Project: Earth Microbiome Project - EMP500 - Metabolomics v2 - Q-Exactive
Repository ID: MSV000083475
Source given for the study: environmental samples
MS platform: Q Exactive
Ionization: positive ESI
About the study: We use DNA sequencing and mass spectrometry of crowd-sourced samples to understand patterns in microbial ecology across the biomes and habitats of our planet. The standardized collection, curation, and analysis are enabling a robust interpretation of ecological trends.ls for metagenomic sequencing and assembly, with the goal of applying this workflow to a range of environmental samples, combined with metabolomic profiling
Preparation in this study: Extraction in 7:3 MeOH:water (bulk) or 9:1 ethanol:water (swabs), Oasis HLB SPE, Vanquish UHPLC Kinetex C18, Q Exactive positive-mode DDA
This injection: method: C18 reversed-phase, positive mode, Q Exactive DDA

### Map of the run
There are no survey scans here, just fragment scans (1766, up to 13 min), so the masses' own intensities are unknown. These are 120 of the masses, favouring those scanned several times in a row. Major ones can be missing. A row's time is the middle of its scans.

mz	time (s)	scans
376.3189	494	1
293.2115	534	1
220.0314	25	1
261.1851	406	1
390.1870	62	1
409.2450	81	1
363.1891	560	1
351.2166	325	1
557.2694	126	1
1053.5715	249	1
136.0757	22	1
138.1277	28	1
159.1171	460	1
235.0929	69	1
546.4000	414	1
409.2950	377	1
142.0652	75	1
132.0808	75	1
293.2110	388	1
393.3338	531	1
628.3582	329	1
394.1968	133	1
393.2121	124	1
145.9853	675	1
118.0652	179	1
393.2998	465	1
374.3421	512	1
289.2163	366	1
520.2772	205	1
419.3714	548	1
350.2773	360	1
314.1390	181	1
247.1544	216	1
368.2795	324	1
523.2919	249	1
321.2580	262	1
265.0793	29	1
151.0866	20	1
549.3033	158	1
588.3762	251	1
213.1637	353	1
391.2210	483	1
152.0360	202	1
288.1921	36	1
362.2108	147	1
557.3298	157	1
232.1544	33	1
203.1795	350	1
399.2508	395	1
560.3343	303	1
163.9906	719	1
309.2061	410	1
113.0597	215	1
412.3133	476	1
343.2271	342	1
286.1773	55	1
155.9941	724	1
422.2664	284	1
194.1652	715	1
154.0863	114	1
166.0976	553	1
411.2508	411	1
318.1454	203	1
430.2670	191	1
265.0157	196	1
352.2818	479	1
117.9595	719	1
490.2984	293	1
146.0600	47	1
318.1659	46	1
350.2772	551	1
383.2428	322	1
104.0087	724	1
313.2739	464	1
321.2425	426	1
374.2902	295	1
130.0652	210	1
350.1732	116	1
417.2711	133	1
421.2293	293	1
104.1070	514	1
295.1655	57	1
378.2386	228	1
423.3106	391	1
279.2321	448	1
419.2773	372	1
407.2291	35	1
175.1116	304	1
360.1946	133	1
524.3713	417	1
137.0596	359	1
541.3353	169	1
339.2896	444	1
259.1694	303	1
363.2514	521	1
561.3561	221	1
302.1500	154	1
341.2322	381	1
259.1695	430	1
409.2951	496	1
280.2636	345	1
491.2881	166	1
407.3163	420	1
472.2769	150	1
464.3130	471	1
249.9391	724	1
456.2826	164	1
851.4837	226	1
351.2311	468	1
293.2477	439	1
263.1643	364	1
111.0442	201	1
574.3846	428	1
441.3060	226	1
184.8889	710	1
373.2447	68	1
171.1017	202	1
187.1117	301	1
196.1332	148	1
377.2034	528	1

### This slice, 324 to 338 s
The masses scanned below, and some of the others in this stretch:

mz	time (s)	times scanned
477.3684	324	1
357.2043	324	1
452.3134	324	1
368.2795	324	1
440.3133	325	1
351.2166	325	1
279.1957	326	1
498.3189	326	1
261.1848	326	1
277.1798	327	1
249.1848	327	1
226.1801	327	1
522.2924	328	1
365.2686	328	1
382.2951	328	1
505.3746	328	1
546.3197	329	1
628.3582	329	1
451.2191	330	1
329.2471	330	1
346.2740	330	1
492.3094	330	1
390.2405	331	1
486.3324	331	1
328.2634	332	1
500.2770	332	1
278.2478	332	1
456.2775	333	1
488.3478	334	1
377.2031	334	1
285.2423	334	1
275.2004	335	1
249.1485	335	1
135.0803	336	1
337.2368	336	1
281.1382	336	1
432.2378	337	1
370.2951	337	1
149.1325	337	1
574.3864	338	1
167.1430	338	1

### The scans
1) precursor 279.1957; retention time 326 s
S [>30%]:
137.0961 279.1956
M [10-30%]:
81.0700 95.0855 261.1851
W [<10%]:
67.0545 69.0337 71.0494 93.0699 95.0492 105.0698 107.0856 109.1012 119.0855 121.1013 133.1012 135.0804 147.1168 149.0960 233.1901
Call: Composition C17H27O3+; not identified further. Confidence 0.99.
Peak assignments:
- 279.1956 precursor
- 261.1851 C17H25O2+ loss of H2O
- 233.1901 C16H25O+ loss of CH2O2
- 137.0961 C9H13O+ loss of C8H14O2
- 121.1013 C9H13+ loss of C8H14O3
- 109.1012 C8H13+ loss of C9H14O3
- 107.0856 C8H11+ loss of C9H16O3
- 95.0855 C7H11+ loss of C10H16O3
- 93.0699 C7H9+ loss of C10H18O3
- 81.0700 C6H9+ loss of C11H18O3
- 71.0494 C4H7O+
- 69.0337 C4H5O+
- 67.0545 C5H7+

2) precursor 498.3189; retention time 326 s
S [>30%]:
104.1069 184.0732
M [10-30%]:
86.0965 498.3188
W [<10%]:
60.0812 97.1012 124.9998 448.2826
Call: A weak lead: LPC 15:0;O, C23H48NO8P, [M+H]+. Confidence 0.88.
Peak assignments:
- 498.3188 precursor
- 448.2826 C22H43NO6P+
- 184.0732 C5H15NO4P+
- 124.9998 C2H6O4P+
- 104.1069 C5H14NO+
- 86.0965 C5H12N+
- 60.0812 C3H10N+

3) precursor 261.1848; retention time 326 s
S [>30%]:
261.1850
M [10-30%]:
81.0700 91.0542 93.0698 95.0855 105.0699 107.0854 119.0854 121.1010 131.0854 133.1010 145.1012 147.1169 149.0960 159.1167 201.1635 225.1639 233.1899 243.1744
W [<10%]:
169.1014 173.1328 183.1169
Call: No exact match. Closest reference: FA 20:4;O ([M+H-H2O]+ 303.2319), shifted by -42.0470 (-C3H6). 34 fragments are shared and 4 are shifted. Ion formula C17H25O2+. The formula is firmer than the structure.
Peak assignments:
- 261.1850 precursor
- 243.1744 C17H23O+ loss of H2O
- 225.1639 C17H21+ loss of 2 H2O
- 201.1635 C15H21+ loss of C2H4O2
- 183.1169 C14H15+
- 173.1328 C13H17+ loss of C4H8O2
- 159.1167 C12H15+ loss of C5H10O2
- 149.0960 C10H13O+ loss of C7H12O
- 147.1169 C11H15+ loss of C6H10O2
- 145.1012 C11H13+ loss of C6H12O2
- 133.1010 C10H13+ loss of C7H12O2
- 131.0854 C10H11+ loss of C7H14O2
- 121.1010 C9H13+ loss of C8H12O2
- 119.0854 C9H11+ loss of C8H14O2
- 107.0854 C8H11+ loss of C9H14O2
- 105.0699 C8H9+ loss of C9H16O2
- 95.0855 C7H11+ loss of C10H14O2
- 93.0698 C7H9+ loss of C10H16O2
- 91.0542 C7H7+ loss of C10H18O2
- 81.0700 C6H9+ loss of C11H16O2

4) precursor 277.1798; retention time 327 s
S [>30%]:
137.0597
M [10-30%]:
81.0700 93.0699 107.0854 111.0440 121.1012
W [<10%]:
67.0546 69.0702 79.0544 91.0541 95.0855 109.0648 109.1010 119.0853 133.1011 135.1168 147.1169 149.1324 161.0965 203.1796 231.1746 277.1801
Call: Composition C17H25O3+; not identified further. Confidence 1.00.
Peak assignments:
- 277.1801 precursor
- 231.1746 C16H23O+ loss of CH2O2
- 203.1796 C15H23+ loss of C2H2O3
- 161.0965 C11H13O+ loss of C6H12O2
- 149.1324 C11H17+ loss of C6H8O3
- 147.1169 C11H15+ loss of C6H10O3
- 137.0597 C8H9O2+ loss of C9H16O
- 135.1168 C10H15+ loss of C7H10O3
- 133.1011 C10H13+ loss of C7H12O3
- 121.1012 C9H13+ loss of C8H12O3
- 119.0853 C9H11+ loss of C8H14O3
- 111.0440 C6H7O2+ loss of C11H18O
- 109.1010 C8H13+ loss of C9H12O3
- 109.0648 C7H9O+ loss of C10H16O2
- 107.0854 C8H11+ loss of C9H14O3
- 95.0855 C7H11+ loss of C10H14O3
- 93.0699 C7H9+ loss of C10H16O3
- 91.0541 C7H7+ loss of C10H18O3
- 81.0700 C6H9+ loss of C11H16O3
- 79.0544 C6H7+ loss of C11H18O3
- 69.0702 C5H9+
- 67.0546 C5H7+

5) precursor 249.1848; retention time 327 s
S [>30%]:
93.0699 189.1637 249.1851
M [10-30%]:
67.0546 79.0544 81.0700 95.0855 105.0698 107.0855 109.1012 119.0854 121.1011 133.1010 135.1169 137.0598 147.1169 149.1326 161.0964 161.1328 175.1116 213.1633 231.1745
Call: Composition C16H25O2+; not identified further. Confidence 1.00.
Peak assignments:
- 249.1851 precursor
- 231.1745 C16H23O+ loss of H2O
- 213.1633 C16H21+ loss of 2 H2O
- 189.1637 C14H21+ loss of C2H4O2
- 175.1116 C12H15O+ loss of C4H10O
- 161.1328 C12H17+ loss of C4H8O2
- 161.0964 C11H13O+ loss of C5H12O
- 149.1326 C11H17+ loss of C5H8O2
- 147.1169 C11H15+ loss of C5H10O2
- 137.0598 C8H9O2+ loss of C8H16
- 135.1169 C10H15+ loss of C6H10O2
- 133.1010 C10H13+ loss of C6H12O2
- 121.1011 C9H13+ loss of C7H12O2
- 119.0854 C9H11+ loss of C7H14O2
- 109.1012 C8H13+ loss of C8H12O2
- 107.0855 C8H11+ loss of C8H14O2
- 105.0698 C8H9+ loss of C8H16O2
- 95.0855 C7H11+ loss of C9H14O2
- 93.0699 C7H9+ loss of C9H16O2
- 81.0700 C6H9+ loss of C10H16O2
- 79.0544 C6H7+ loss of C10H18O2
- 67.0546 C5H7+ loss of C11H18O2

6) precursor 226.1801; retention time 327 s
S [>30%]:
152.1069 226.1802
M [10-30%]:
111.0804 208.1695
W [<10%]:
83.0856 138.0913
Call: Ion C13H24NO2+, likely [M+H]+ of C13H23NO2; structure open. Confidence 0.95.
Peak assignments:
- 226.1802 precursor
- 208.1695 C13H22NO+ loss of H2O
- 152.1069 C9H14NO+ loss of C4H10O
- 138.0913 C8H12NO+ loss of C5H12O
- 111.0804 C7H11O+ loss of C6H13NO
- 83.0856 C6H11+ loss of C7H13NO2

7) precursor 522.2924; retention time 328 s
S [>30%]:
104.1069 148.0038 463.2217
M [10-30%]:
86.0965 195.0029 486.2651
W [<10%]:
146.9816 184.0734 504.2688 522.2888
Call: Fragments with one fitting formula: 104.1069 C5H14NO+, 86.0965 C5H12N+.

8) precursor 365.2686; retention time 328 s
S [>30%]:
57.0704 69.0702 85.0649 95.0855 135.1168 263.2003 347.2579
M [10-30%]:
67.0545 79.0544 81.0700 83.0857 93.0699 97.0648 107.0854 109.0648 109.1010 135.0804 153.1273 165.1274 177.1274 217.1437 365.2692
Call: Composition C22H37O4+; not identified further. Confidence 0.99.
Peak assignments:
- 365.2692 precursor
- 347.2579 C22H35O3+ loss of H2O
- 263.2003 C17H27O2+ loss of C5H10O2
- 217.1437 C11H21O4+ loss of C11H16
- 177.1274 C12H17O+ loss of C10H20O3
- 165.1274 C11H17O+
- 153.1273 C10H17O+
- 135.1168 C10H15+
- 135.0804 C9H11O+
- 109.1010 C8H13+
- 109.0648 C7H9O+
- 107.0854 C8H11+
- 97.0648 C6H9O+
- 95.0855 C7H11+
- 93.0699 C7H9+
- 85.0649 C5H9O+
- 83.0857 C6H11+
- 81.0700 C6H9+
- 79.0544 C6H7+
- 69.0702 C5H9+
- 67.0545 C5H7+
- 57.0704 C4H9+

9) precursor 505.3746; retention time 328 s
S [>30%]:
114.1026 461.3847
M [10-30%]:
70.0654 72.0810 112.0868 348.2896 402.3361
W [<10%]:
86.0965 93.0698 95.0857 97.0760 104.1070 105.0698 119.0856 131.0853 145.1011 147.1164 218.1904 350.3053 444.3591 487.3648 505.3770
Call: Best formula C28H48N4O4 as [M+H]+; not identified further.
Peak assignments:
- 505.3770 precursor
- 461.3847 C27H49N4O2+ loss of CO2
- 444.3591 C27H46N3O2+ loss of CH3NO2
- 402.3361 C26H44NO2+ loss of C2H5N3O2
- 350.3053 C22H40NO2+ loss of C6H9N3O2
- 348.2896 C22H38NO2+ loss of C6H11N3O2
- 218.1904 C15H24N+
- 114.1026 C5H12N3+
- 112.0868 C5H10N3+
- 104.1070 C5H14NO+
- 97.0760 C5H9N2+
- 95.0857 C7H11+
- 93.0698 C7H9+
- 72.0810 C4H10N+
- 70.0654 C4H8N+

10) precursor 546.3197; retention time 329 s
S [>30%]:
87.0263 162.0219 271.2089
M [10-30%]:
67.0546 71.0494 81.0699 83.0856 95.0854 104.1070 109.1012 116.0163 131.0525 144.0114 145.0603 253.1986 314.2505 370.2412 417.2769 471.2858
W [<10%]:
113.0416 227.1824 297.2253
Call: Composition C27H49NO8P+; not identified further. A better scan would help confirm this.

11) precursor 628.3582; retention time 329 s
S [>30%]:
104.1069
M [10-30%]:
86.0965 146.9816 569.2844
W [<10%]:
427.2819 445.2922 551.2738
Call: A weak lead: PC 22:2;O, C30H56NO9P, [M+Na]+. Confidence 0.56.
Peak assignments:
- 569.2844 C27H47NaO9P+ loss of C3H9N
- 146.9816 C2H5NaO4P+
- 104.1069 C5H14NO+
- 86.0965 C5H12N+

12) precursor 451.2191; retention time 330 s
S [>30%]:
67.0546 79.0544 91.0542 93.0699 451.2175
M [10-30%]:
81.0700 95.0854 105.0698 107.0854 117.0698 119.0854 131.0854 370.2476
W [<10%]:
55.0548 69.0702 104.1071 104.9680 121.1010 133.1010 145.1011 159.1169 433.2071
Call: Candidate ion formulas, none certain: C21H31N4O7+, score 0.44. Fragments with one fitting formula: 159.1169 C12H15+, 145.1011 C11H13+, 133.1010 C10H13+, 131.0854 C10H11+, 121.1010 C9H13+, 119.0854 C9H11+, 117.0698 C9H9+, 107.0854 C8H11+, 105.0698 C8H9+, 104.1071 C5H14NO+, 95.0854 C7H11+, 93.0699 C7H9+, 91.0542 C7H7+, 81.0700 C6H9+, 79.0544 C6H7+, 69.0702 C5H9+, 67.0546 C5H7+, 55.0548 C4H7+.

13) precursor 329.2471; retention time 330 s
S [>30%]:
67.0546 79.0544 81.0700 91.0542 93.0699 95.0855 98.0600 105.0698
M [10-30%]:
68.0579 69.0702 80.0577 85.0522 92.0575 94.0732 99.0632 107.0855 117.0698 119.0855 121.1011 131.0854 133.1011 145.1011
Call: Composition C22H33O2+; not identified further. Confidence 1.00.
Peak assignments:
- 145.1011 C11H13+ loss of C11H20O2
- 133.1011 C10H13+ loss of C12H20O2
- 131.0854 C10H11+ loss of C12H22O2
- 121.1011 C9H13+
- 119.0855 C9H11+
- 117.0698 C9H9+
- 107.0855 C8H11+
- 105.0698 C8H9+
- 95.0855 C7H11+
- 93.0699 C7H9+
- 91.0542 C7H7+
- 81.0700 C6H9+
- 79.0544 C6H7+
- 69.0702 C5H9+
- 67.0546 C5H7+

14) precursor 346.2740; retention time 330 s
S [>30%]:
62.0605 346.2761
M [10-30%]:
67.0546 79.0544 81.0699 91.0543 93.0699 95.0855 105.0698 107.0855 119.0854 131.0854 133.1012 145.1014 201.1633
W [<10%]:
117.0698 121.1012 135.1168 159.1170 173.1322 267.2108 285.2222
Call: Lipid: NAE 20:5 (C22H35NO2, [M+H]+).
Peak assignments:
- 346.2761 precursor
- 285.2222 C20H29O+ loss of C2H7NO
- 267.2108 C20H27+
- 201.1633 C15H21+ loss of C7H15NO2
- 173.1322 C13H17+ loss of C9H19NO2
- 159.1170 C12H15+ loss of C10H21NO2
- 145.1014 C11H13+
- 135.1168 C10H15+
- 133.1012 C10H13+
- 131.0854 C10H11+
- 121.1012 C9H13+
- 119.0854 C9H11+
- 117.0698 C9H9+
- 107.0855 C8H11+
- 105.0698 C8H9+
- 95.0855 C7H11+
- 93.0699 C7H9+
- 91.0543 C7H7+
- 81.0699 C6H9+
- 79.0544 C6H7+
- 67.0546 C5H7+
- 62.0605 C2H8NO+

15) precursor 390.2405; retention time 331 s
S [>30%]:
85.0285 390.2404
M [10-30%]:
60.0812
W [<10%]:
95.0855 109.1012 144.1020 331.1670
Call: Best ion formula, uncertain: C21H37KNO3+. This ion alone may not settle the call. Confidence 0.51.
Peak assignments:
- 390.2404 precursor
- 331.1670 C18H28KO3+ loss of C3H9N
- 95.0855 C7H11+
- 85.0285 C4H5O2+
- 60.0812 C3H10N+

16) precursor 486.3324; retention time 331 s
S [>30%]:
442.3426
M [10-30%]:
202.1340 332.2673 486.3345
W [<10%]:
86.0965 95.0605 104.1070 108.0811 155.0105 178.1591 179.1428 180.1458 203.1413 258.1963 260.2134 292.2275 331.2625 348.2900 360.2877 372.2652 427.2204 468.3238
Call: Best ion formula, uncertain: C28H44N3O4+. Confidence 0.61.
Peak assignments:
- 486.3345 precursor
- 468.3238 C28H42N3O3+ loss of H2O
- 442.3426 C27H44N3O2+ loss of CO2
- 348.2900 C22H38NO2+ loss of C6H6N2O2
- 292.2275 C18H30NO2+ loss of C10H14N2O2
- 258.1963 C16H24N3+
- 202.1340 C12H16N3+
- 179.1428 C12H19O+
- 178.1591 C12H20N+
- 104.1070 C5H14NO+
- 95.0605 C5H7N2+

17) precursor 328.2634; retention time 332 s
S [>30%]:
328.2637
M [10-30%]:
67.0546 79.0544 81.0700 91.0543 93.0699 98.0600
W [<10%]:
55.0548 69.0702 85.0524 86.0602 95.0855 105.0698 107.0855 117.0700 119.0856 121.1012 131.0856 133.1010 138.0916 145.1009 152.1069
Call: Appears at about the same time as scan 14, and together they fit one molecule, C22H35NO2, as [M+H]+ there and [M+H-H2O]+ here. So this ion is probably C22H34NO+.
Peak assignments:
- 328.2637 precursor
- 152.1069 C9H14NO+ loss of C13H20
- 145.1009 C11H13+ loss of C11H21NO
- 138.0916 C8H12NO+ loss of C14H22
- 133.1010 C10H13+ loss of C12H21NO
- 131.0856 C10H11+ loss of C12H23NO
- 121.1012 C9H13+
- 119.0856 C9H11+
- 117.0700 C9H9+
- 107.0855 C8H11+
- 105.0698 C8H9+
- 98.0600 C5H8NO+
- 95.0855 C7H11+
- 93.0699 C7H9+
- 91.0543 C7H7+
- 86.0602 C4H8NO+
- 81.0700 C6H9+
- 79.0544 C6H7+
- 69.0702 C5H9+
- 67.0546 C5H7+
- 55.0548 C4H7+

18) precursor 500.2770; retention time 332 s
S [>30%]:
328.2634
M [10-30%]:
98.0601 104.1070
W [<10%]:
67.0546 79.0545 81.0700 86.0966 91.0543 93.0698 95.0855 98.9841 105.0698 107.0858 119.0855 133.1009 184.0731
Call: Tentatively CCC=CCC=CCC=CCC=CCC=CCCCC(=O)NCCOP(=O)(O)OCC(O)CO or a related isomer (C25H42NO7P, [M+H]+). Confidence 0.67. Likely class: Glycerophospholipids.
Peak assignments:
- 328.2634 C22H34NO+ loss of C3H9O6P
- 105.0698 C8H9+
- 104.1070 C5H14NO+
- 98.0601 C5H8NO+
- 95.0855 C7H11+
- 93.0698 C7H9+
- 91.0543 C7H7+
- 81.0700 C6H9+
- 79.0545 C6H7+
- 67.0546 C5H7+

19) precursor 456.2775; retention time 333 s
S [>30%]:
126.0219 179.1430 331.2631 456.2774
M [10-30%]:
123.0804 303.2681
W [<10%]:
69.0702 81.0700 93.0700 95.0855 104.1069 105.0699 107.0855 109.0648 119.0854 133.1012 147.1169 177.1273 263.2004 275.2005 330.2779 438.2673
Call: Ion C24H42NO5S+, likely [M+H]+ of C24H41NO5S; structure open. Confidence 0.76.
Peak assignments:
- 456.2774 precursor
- 438.2673 C24H40NO4S+ loss of H2O
- 331.2631 C22H35O2+ loss of C2H7NO3S
- 303.2681 C21H35O+ loss of C3H7NO4S
- 275.2005 C18H27O2+ loss of C6H15NO3S
- 263.2004 C17H27O2+ loss of C7H15NO3S
- 179.1430 C12H19O+
- 177.1273 C12H17O+
- 147.1169 C11H15+
- 133.1012 C10H13+
- 126.0219 C2H8NO3S+
- 123.0804 C8H11O+
- 119.0854 C9H11+
- 109.0648 C7H9O+
- 107.0855 C8H11+
- 105.0699 C8H9+
- 104.1069 C5H14NO+
- 95.0855 C7H11+
- 93.0700 C7H9+
- 81.0700 C6H9+
- 69.0702 C5H9+
Candidates for C24H41NO5S [M+H]+, with the chance of each:
- CCCCCc1oc(C=CCCCCCCCCC(=O)NCCS(=O)(=O)O)c(C)c1C (in silico) 0.22
- not listed 0.78

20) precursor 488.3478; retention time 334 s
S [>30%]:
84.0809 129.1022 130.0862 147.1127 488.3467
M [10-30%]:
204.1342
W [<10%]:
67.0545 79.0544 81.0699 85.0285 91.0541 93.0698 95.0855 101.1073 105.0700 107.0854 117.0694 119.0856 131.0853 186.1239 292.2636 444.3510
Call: Candidate ion formulas, none certain: C28H46N3O4+, score 0.47. Fragments with one fitting formula: 147.1127 C6H15N2O2+, 130.0862 C6H12NO2+, 129.1022 C6H13N2O+, 95.0855 C7H11+, 93.0698 C7H9+, 91.0541 C7H7+, 85.0285 C4H5O2+, 84.0809 C5H10N+, 81.0699 C6H9+, 79.0544 C6H7+, 67.0545 C5H7+.

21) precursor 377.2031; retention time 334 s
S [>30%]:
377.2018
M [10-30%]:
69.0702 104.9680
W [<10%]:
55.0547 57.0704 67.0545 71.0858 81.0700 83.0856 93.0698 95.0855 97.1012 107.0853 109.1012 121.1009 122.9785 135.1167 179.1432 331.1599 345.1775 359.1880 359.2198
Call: Losses from the precursor: CH4O to 345.1775. Fragments with one fitting formula: 135.1167 C10H15+, 121.1009 C9H13+, 109.1012 C8H13+, 107.0853 C8H11+, 97.1012 C7H13+, 95.0855 C7H11+, 93.0698 C7H9+, 83.0856 C6H11+, 81.0700 C6H9+, 71.0858 C5H11+, 69.0702 C5H9+, 67.0545 C5H7+, 57.0704 C4H9+, 55.0547 C4H7+.

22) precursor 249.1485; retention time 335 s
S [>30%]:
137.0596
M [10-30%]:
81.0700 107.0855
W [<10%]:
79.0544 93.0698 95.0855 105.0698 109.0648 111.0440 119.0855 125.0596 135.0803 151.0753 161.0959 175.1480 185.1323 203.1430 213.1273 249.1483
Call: Ion C15H21O3+, likely [M+H]+ of C15H20O3; structure open. Confidence 0.79.
Peak assignments:
- 249.1483 precursor
- 213.1273 C15H17O+ loss of 2 H2O
- 203.1430 C14H19O+ loss of CH2O2
- 185.1323 C14H17+ loss of CH2O2 + H2O
- 151.0753 C9H11O2+ loss of C6H10O
- 137.0596 C8H9O2+ loss of C7H12O
- 135.0803 C9H11O+ loss of C6H10O2
- 125.0596 C7H9O2+ loss of C8H12O
- 119.0855 C9H11+ loss of C6H10O3
- 111.0440 C6H7O2+ loss of C9H14O
- 109.0648 C7H9O+ loss of C8H12O2
- 107.0855 C8H11+ loss of C7H10O3
- 95.0855 C7H11+ loss of C8H10O3
- 81.0700 C6H9+ loss of C9H12O3
- 79.0544 C6H7+ loss of C9H14O3

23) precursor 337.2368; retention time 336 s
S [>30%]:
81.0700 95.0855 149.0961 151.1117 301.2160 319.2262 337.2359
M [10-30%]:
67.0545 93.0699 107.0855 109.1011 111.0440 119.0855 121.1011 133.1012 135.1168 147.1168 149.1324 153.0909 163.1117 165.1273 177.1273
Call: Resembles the [M+H-2H2O]+ spectrum of FA 18:2;O3 (m/z 293.2111); the precursor differs by +C2H4O. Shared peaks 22, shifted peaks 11. That gives C20H33O4+. The formula is firmer than the structure.
Peak assignments:
- 337.2359 precursor
- 319.2262 C20H31O3+ loss of H2O
- 301.2160 C20H29O2+ loss of 2 H2O
- 177.1273 C12H17O+ loss of C8H16O3
- 165.1273 C11H17O+ loss of C9H16O3
- 163.1117 C11H15O+ loss of C9H18O3
- 153.0909 C9H13O2+ loss of C11H20O2
- 151.1117 C10H15O+ loss of C10H18O3
- 149.1324 C11H17+ loss of C9H16O4
- 149.0961 C10H13O+ loss of C10H20O3
- 147.1168 C11H15+ loss of C9H18O4
- 135.1168 C10H15+
- 133.1012 C10H13+
- 121.1011 C9H13+
- 119.0855 C9H11+
- 109.1011 C8H13+
- 107.0855 C8H11+
- 95.0855 C7H11+
- 93.0699 C7H9+
- 81.0700 C6H9+
- 67.0545 C5H7+

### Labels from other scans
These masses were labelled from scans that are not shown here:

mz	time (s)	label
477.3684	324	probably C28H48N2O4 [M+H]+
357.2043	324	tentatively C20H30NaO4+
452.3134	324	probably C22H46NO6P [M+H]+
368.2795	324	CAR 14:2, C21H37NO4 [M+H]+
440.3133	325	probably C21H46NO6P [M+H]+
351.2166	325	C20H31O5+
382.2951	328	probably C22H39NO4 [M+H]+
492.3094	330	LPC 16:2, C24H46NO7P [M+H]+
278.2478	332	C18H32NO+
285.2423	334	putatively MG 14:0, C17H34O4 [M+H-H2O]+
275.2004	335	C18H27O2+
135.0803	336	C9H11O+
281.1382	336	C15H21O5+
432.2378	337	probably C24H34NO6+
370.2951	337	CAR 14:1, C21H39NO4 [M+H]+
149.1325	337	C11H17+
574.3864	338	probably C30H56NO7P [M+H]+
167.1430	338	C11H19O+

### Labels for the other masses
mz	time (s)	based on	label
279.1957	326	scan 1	C17H27O3+
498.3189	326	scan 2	tentatively LPC 15:0;O, C23H48NO8P [M+H]+
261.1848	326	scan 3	C17H25O2+
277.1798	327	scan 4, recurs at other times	C17H25O3+ (perhaps background, or a peak's tail)
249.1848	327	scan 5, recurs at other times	C16H25O2+ (perhaps background, or a peak's tail)
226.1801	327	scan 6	probably C13H23NO2 [M+H]+
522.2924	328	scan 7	unlabelled
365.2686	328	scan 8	C22H37O4+
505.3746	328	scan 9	probably C28H48N4O4 [M+H]+
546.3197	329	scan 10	probably C27H49NO8P+
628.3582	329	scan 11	tentatively PC 22:2;O, C30H56NO9P [M+Na]+
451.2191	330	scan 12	unlabelled
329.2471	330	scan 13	C22H33O2+
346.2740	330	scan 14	NAE 20:5, C22H35NO2 [M+H]+
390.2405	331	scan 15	tentatively C21H37KNO3+
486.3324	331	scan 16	tentatively C28H44N3O4+
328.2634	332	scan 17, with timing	probably [M+H-H2O]+ of the molecule that gives 346.2740 (NAE 20:5)
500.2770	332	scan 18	tentatively CCC=CCC=CCC=CCC=CCC=CCCCC(=O)NCCOP(=O)(O)OCC(O)CO or an isomer, C25H42NO7P [M+H]+
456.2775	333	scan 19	probably C24H41NO5S [M+H]+
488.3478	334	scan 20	unlabelled
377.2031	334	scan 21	unlabelled
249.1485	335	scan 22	probably C15H20O3 [M+H]+
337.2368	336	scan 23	C20H33O4+

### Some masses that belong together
- At 330 s, 2 masses probably come from one molecule, NAE 20:5 (C22H35NO2): 346.2740 [M+H]+ and 328.2634 [M+H-H2O]+.